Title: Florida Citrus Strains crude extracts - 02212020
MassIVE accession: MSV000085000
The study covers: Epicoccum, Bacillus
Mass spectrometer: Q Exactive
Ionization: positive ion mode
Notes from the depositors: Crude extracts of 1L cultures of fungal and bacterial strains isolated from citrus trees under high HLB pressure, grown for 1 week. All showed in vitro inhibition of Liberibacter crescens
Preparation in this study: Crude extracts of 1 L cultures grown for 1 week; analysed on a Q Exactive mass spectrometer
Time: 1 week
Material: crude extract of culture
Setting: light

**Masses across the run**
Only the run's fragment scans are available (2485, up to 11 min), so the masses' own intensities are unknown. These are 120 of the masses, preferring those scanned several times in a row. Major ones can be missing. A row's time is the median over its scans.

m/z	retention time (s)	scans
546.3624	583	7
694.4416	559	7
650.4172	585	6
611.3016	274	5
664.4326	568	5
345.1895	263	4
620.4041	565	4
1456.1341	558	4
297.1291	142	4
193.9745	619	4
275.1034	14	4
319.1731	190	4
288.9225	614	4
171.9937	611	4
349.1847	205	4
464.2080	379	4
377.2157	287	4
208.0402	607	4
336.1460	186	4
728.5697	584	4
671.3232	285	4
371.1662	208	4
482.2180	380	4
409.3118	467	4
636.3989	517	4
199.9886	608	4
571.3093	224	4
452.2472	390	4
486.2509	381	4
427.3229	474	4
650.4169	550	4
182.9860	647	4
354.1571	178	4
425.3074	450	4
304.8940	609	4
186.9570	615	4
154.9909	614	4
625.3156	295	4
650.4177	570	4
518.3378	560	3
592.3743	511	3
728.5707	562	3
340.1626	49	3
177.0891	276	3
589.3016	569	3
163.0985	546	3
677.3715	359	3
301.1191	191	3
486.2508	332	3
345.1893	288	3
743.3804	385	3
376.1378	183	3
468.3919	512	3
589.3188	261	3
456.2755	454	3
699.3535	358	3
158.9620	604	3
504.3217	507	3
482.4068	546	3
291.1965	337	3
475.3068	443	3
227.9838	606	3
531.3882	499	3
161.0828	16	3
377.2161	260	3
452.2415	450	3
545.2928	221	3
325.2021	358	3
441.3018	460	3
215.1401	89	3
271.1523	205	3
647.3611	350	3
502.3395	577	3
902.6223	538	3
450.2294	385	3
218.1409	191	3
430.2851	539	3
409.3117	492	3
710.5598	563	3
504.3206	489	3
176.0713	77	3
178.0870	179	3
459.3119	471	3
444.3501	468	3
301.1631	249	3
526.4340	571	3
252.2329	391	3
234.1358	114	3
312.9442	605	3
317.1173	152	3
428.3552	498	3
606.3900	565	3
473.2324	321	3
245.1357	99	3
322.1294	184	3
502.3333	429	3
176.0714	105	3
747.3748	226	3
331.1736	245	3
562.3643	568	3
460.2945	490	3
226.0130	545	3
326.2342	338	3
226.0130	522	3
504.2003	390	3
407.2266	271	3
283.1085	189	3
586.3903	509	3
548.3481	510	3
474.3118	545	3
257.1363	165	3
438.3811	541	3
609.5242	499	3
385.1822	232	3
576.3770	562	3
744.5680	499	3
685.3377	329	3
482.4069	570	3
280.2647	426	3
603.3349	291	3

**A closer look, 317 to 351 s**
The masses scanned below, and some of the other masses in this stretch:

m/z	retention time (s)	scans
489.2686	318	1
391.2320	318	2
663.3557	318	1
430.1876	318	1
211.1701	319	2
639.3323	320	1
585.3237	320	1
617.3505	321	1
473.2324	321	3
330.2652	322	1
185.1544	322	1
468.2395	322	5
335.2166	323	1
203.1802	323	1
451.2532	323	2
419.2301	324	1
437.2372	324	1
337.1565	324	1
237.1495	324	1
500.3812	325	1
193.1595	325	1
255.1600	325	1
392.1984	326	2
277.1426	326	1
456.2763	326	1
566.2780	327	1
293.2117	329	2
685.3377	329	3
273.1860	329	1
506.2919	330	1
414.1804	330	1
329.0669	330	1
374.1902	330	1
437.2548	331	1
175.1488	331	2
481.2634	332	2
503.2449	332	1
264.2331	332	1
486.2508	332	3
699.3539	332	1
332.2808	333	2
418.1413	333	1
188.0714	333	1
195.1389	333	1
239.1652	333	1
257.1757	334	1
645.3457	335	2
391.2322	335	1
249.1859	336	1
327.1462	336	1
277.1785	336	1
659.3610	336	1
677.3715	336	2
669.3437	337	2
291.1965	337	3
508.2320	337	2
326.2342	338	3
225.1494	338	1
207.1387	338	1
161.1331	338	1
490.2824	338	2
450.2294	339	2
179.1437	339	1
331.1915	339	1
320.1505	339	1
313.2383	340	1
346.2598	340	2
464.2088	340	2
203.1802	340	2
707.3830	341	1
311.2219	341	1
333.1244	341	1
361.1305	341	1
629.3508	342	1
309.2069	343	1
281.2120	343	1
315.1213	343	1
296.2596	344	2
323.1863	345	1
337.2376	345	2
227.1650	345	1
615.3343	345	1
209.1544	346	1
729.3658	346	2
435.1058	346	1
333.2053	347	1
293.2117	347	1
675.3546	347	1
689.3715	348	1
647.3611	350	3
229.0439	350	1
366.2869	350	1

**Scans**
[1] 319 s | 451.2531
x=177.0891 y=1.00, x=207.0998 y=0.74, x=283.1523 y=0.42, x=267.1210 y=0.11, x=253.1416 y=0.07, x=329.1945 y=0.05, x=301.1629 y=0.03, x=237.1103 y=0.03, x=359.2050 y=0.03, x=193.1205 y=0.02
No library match. No formula scored well.

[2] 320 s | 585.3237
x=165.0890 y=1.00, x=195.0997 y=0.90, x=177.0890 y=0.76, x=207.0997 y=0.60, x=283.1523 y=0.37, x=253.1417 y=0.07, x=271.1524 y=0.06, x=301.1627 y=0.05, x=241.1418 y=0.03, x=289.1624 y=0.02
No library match. No formula scored well.

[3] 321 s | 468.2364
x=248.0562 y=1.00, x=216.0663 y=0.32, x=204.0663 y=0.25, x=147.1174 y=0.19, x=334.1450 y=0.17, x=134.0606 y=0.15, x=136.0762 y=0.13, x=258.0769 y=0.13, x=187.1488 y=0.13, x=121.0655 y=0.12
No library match. Tentative formulas, best first: C20H39NO9P+ 0.56; C22H34N3O8+ 0.32. The first would be C20H38NO9P as [M+H]+. By mass alone: 147.1174 C11H15+, 136.0762 C8H10NO+, 121.0655 C8H9O+.

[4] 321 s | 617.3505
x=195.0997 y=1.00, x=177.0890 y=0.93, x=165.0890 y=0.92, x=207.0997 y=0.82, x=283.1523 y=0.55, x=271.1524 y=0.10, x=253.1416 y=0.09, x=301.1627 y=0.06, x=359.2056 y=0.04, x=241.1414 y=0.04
Ion formula probably C23H45N12O8+.
Possible structures for C23H44N12O8 [M+H]+ (probability): 0.21 COCN(COC)c1nc(NCNc2nc(N(COC)COC)nc(N(COC)COC)n2)nc(N(COC)COC)n1; 0.79 other

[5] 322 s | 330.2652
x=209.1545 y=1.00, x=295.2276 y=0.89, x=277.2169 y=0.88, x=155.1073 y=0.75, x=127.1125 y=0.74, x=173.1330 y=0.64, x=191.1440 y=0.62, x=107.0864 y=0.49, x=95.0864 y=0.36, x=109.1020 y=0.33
Ion C18H36NO4+, likely [M+NH4]+ of C18H32O4; structure open.

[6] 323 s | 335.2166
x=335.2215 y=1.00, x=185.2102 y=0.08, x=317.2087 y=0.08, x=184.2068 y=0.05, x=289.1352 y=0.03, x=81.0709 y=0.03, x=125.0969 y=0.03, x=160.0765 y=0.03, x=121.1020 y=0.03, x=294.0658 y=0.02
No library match. No formula scored well. By mass alone: 125.0969 C8H13O+, 121.1020 C9H13+, 81.0709 C6H9+.

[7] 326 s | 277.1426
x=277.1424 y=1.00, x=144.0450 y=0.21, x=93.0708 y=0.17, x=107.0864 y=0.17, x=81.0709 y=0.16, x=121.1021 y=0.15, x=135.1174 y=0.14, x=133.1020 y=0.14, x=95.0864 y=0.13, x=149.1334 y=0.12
Ion formula probably C14H22NaO4+. Another ion of the same compound would help confirm this.

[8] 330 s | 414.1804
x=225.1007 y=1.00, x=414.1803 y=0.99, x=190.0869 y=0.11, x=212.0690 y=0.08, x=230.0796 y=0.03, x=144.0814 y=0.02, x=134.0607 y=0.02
Ion formula probably C23H25N3NaO3+.

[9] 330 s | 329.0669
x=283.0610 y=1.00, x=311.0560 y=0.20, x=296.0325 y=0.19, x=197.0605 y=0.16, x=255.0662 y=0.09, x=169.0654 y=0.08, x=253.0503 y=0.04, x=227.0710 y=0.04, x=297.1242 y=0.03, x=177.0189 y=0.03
Ion C17H13O7+, likely [M+H]+ of C17H12O7; structure open.

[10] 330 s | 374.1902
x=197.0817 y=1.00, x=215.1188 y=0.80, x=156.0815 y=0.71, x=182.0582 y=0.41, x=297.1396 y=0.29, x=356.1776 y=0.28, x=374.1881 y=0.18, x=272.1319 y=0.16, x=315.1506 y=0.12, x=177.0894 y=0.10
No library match. No formula scored well. By mass alone: 156.0815 C11H10N+.

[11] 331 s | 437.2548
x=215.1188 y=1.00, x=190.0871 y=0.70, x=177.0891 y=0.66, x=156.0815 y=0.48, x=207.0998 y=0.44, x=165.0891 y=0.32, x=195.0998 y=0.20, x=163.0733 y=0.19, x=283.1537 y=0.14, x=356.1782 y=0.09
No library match. No formula scored well. By mass alone: 156.0815 C11H10N+.

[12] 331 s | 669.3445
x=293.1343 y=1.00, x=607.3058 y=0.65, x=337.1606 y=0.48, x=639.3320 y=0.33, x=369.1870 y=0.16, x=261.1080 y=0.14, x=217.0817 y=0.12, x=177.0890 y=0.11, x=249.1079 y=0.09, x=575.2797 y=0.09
Ion formula probably C24H46N12NaO9+.
Possible structures for C24H46N12O9 [M+Na]+ (probability): 0.18 COCN(COC)c1nc(NCOCNc2nc(N(COC)COC)nc(N(COC)COC)n2)nc(N(COC)COC)n1; 0.82 other

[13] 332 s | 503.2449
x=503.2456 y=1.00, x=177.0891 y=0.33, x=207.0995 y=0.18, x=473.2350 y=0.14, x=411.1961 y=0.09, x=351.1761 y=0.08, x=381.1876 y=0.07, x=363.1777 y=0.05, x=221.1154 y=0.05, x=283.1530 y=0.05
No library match. No formula scored well. Mass differences fit CH2O to 473.2350.

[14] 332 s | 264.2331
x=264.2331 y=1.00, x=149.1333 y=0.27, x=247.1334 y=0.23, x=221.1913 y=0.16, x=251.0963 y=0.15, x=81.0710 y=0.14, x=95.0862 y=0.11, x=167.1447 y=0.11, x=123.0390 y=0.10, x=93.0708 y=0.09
Ion formula probably C17H30NO+.
Possible structures for C17H29NO [M+H]+ (probability): 0.10 5,9,13-trimethyltetradeca-4,8,12-trienamide, CC(C)=CCCC(C)=CCCC(C)=CCCC(N)=O; 0.09 N-[(2E,6E)-3,7,11-trimethyldodeca-2,6,10-trienyl]acetamide, CC(=O)NCC=C(C)CCC=C(C)CCC=C(C)C; 0.81 other

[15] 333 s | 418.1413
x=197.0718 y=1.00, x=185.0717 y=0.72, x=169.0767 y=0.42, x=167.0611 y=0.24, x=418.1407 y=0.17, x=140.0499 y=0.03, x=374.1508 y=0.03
Ion formula probably C23H20N3O5+.

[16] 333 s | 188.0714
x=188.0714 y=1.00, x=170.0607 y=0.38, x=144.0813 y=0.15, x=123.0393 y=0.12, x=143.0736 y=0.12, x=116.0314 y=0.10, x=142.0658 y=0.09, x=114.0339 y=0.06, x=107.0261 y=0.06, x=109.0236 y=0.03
The ion is C11H10NO2+.

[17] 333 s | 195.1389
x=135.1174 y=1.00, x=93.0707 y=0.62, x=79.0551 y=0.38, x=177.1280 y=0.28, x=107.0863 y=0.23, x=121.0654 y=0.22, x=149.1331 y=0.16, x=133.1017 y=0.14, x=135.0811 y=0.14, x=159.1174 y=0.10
The ion is C12H19O2+.

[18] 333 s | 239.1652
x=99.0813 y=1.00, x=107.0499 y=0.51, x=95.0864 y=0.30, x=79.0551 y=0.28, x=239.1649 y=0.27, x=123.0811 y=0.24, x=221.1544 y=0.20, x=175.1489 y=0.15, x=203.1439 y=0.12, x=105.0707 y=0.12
The ion is C14H23O3+.

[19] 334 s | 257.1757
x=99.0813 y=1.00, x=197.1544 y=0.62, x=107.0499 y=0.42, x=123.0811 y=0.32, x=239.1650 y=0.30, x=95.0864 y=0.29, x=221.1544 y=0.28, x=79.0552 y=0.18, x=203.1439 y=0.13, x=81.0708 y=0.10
The ion is C14H25O4+.

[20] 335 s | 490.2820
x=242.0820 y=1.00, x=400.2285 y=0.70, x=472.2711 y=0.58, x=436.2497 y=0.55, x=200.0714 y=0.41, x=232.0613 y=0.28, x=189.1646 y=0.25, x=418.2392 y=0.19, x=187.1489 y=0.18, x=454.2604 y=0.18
Ion C27H40NO7+, likely [M+H]+ of C27H39NO7; structure open.

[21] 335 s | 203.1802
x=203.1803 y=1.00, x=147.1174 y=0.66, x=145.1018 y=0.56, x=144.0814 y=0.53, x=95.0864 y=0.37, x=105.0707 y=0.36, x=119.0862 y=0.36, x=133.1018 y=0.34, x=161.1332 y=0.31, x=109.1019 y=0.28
The ion is C15H23+.

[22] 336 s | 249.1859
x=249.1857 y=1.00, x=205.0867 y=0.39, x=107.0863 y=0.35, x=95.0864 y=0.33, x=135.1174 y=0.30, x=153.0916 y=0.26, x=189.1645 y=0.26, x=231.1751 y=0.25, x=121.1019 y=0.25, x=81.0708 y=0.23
The ion is C16H25O2+.

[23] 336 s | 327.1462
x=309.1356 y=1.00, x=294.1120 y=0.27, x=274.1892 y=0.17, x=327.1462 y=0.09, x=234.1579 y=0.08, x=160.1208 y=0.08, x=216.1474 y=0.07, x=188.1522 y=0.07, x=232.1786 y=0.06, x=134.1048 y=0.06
Ion formula probably C17H19N4O3+.

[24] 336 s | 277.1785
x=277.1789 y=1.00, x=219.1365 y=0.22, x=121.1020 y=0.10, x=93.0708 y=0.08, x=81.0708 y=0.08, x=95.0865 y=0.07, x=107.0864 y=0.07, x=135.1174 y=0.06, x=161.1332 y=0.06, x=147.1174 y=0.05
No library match. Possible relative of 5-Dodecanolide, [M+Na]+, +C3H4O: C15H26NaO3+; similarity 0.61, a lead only. Tentative formulas, best first: C15H26NaO3+ 0.10. By mass alone: 121.1020 C9H13+, 107.0864 C8H11+, 95.0865 C7H11+, 93.0708 C7H9+, 81.0708 C6H9+.

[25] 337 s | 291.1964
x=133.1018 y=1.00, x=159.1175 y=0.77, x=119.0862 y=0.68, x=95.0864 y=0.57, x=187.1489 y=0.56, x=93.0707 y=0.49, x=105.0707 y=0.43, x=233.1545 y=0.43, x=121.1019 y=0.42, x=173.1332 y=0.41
The ion is C18H27O3+.

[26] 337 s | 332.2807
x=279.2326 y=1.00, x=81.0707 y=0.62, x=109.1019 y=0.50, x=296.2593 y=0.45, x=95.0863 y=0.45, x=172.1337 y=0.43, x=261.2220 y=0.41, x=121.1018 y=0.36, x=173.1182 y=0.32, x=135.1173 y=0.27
The ion is C18H38NO4+.

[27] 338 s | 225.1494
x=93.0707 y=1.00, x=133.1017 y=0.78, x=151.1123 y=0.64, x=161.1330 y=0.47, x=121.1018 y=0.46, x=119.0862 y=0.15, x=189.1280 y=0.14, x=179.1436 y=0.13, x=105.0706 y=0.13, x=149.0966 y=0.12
Ion C13H21O3+, likely [M+H]+ of C13H20O3; structure open.

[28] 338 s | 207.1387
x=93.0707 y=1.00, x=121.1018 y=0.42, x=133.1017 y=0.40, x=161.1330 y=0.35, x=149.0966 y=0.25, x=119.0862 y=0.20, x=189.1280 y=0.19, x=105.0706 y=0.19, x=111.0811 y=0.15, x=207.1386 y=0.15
Comes out with scan 27, and the two masses fit one molecule, C13H20O3, as [M+H]+ there and [M+H-H2O]+ here. So this ion is probably C13H19O2+.

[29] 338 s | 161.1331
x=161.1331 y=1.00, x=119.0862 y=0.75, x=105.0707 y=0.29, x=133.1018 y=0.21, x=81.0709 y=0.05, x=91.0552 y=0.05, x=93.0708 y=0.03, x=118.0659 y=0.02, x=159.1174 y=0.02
The ion is C12H17+.

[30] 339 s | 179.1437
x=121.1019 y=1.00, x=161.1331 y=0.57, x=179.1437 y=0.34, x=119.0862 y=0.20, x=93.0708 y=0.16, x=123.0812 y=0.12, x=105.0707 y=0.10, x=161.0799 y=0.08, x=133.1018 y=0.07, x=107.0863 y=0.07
Ion C12H19O+, likely [M+H]+ of C12H18O; structure open.

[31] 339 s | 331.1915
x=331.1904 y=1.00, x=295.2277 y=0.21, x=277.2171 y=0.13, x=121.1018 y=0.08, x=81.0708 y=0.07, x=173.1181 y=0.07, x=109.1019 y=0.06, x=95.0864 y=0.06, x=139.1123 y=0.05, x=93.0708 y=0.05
The ion is C20H27O4+.

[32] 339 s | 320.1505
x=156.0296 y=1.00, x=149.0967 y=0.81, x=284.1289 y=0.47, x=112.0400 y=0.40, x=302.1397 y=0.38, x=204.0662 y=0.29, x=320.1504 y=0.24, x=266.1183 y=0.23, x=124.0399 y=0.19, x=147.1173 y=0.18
The ion is C17H22NO5+.

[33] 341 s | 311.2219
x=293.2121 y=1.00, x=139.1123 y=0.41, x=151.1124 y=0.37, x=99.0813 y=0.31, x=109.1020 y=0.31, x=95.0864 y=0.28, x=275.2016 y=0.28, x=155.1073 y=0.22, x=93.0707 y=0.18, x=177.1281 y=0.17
The ion is C18H31O4+.

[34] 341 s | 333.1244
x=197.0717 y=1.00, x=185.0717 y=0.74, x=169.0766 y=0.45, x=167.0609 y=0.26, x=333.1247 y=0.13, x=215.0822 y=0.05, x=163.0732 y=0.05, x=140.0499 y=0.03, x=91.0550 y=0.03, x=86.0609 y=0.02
Ion C20H17N2O3+, likely [M+H]+ of C20H16N2O3; structure open.

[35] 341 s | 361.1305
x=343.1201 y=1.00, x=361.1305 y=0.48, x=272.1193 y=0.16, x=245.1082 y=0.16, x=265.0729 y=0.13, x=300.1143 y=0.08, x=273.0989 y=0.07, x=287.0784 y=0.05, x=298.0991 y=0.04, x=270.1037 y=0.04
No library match. Tentative formulas, best first: C20H17N4O3+ 0.83. Mass differences fit H2O to 343.1201.

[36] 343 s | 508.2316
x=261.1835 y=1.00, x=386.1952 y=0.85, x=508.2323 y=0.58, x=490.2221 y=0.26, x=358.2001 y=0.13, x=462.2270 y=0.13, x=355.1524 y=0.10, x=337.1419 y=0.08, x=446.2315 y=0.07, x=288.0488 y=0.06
Ion C27H35NNaO7+, likely [M+Na]+ of C27H35NO7; structure open.

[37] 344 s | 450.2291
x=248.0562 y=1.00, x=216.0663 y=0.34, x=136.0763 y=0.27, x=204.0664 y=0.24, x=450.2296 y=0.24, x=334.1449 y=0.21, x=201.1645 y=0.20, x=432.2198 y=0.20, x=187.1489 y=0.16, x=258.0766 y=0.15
The ion is C27H32NO5+.

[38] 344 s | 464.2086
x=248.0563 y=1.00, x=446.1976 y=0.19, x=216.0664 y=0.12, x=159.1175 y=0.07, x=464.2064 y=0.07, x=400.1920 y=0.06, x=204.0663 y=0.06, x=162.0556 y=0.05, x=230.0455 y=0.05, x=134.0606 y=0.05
The ion is C27H30NO6+.

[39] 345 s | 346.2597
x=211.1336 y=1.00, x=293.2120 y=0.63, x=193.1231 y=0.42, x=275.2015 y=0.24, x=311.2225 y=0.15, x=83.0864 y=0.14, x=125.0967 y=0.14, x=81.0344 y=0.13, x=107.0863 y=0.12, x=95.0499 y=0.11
Ion C18H36NO5+, likely [M+NH4]+ of C18H32O5; structure open.

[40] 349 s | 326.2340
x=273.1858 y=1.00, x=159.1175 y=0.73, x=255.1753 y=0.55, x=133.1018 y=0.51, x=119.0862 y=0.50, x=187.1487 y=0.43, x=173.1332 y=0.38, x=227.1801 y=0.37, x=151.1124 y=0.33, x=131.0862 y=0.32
Ion C18H32NO4+, likely [M+NH4]+ of C18H28O4; structure open.

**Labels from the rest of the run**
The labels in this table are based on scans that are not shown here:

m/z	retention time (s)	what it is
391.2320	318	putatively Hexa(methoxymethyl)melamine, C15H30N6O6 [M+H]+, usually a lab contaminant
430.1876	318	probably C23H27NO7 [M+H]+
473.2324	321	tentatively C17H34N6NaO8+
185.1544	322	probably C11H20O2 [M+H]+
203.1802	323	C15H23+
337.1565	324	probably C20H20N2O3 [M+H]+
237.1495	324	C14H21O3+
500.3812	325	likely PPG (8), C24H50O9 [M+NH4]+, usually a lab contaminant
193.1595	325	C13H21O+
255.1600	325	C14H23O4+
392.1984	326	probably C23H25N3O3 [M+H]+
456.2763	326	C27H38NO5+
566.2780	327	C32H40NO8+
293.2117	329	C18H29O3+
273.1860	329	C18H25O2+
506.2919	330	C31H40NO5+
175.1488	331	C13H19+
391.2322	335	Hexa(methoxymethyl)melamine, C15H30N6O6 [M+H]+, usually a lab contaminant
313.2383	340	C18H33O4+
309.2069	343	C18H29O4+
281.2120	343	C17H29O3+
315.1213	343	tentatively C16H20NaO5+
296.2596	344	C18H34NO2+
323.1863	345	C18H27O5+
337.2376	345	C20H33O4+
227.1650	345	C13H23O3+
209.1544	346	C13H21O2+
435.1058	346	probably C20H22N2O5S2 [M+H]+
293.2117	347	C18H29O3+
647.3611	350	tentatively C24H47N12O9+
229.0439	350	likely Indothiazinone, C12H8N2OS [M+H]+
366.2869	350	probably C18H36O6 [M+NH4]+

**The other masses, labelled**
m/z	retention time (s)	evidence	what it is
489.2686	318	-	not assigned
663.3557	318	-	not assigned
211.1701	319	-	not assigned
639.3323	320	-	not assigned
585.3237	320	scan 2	not assigned
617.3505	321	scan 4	tentatively C23H45N12O8+
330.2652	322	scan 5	probably C18H32O4 [M+NH4]+
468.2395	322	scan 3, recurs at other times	not assigned (perhaps background, or a peak's tail)
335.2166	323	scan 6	not assigned
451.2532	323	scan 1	not assigned
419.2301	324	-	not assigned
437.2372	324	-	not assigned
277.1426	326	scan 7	tentatively C14H22NaO4+
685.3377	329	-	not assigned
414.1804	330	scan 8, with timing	probably [M+Na]+ of the molecule that gives 392.1984 (C23H25N3O3)
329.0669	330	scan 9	probably C17H12O7 [M+H]+
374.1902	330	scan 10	not assigned
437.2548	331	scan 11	not assigned
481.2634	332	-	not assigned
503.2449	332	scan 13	not assigned
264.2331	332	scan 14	tentatively C17H30NO+
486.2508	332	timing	probably [M+H]+ of the molecule that gives 508.2320 (C27H35NO7)
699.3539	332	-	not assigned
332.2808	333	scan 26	C18H38NO4+
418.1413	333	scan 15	tentatively C23H20N3O5+
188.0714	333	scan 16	C11H10NO2+
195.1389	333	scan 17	C12H19O2+
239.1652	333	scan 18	C14H23O3+
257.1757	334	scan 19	C14H25O4+
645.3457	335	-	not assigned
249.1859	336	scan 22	C16H25O2+
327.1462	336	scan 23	tentatively C17H19N4O3+
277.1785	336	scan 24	not assigned
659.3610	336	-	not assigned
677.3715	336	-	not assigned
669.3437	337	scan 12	tentatively C24H46N12NaO9+
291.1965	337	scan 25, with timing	probably [M+H-H2O]+ of the molecule that gives 326.2342 (C18H28O4)
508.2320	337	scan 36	probably C27H35NO7 [M+Na]+
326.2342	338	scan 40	probably C18H28O4 [M+NH4]+
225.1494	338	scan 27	probably C13H20O3 [M+H]+
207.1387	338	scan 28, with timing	probably [M+H-H2O]+ of the molecule that gives 225.1494 (C13H20O3)
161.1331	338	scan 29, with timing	probably [M+H-H2O]+ of the molecule that gives 179.1437 (C12H18O)
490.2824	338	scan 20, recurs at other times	probably C27H39NO7 [M+H]+ (perhaps background, or a peak's tail)
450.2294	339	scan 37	C27H32NO5+
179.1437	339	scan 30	probably C12H18O [M+H]+
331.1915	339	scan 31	C20H27O4+
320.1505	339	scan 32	C17H22NO5+
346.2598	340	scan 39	probably C18H32O5 [M+NH4]+
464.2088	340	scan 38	C27H30NO6+
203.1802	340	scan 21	C15H23+
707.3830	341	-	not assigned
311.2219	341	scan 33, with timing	probably [M+H-H2O]+ of the molecule that gives 346.2598 (C18H32O5)
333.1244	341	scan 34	probably C20H16N2O3 [M+H]+
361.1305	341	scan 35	not assigned
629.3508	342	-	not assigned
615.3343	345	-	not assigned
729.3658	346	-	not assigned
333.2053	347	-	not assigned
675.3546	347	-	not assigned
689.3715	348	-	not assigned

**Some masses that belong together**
- At 326 s, 2 masses probably come from one molecule, C23H25N3O3: 392.1984 [M+H]+ and 414.1804 [M+Na]+.
- At 337 s, 2 masses probably come from one molecule, C27H35NO7: 508.2320 [M+Na]+ and 486.2508 [M+H]+.
- At 338 s, 2 masses probably come from one molecule, C18H28O4: 326.2342 [M+NH4]+ and 291.1965 [M+H-H2O]+.
- At 338 s, 2 masses probably come from one molecule, C13H20O3: 225.1494 [M+H]+ and 207.1387 [M+H-H2O]+.
- At 339 s, 2 masses probably come from one molecule, C12H18O: 179.1437 [M+H]+ and 161.1331 [M+H-H2O]+.
- At 340 s, 2 masses probably come from one molecule, C18H32O5: 346.2598 [M+NH4]+ and 311.2219 [M+H-H2O]+.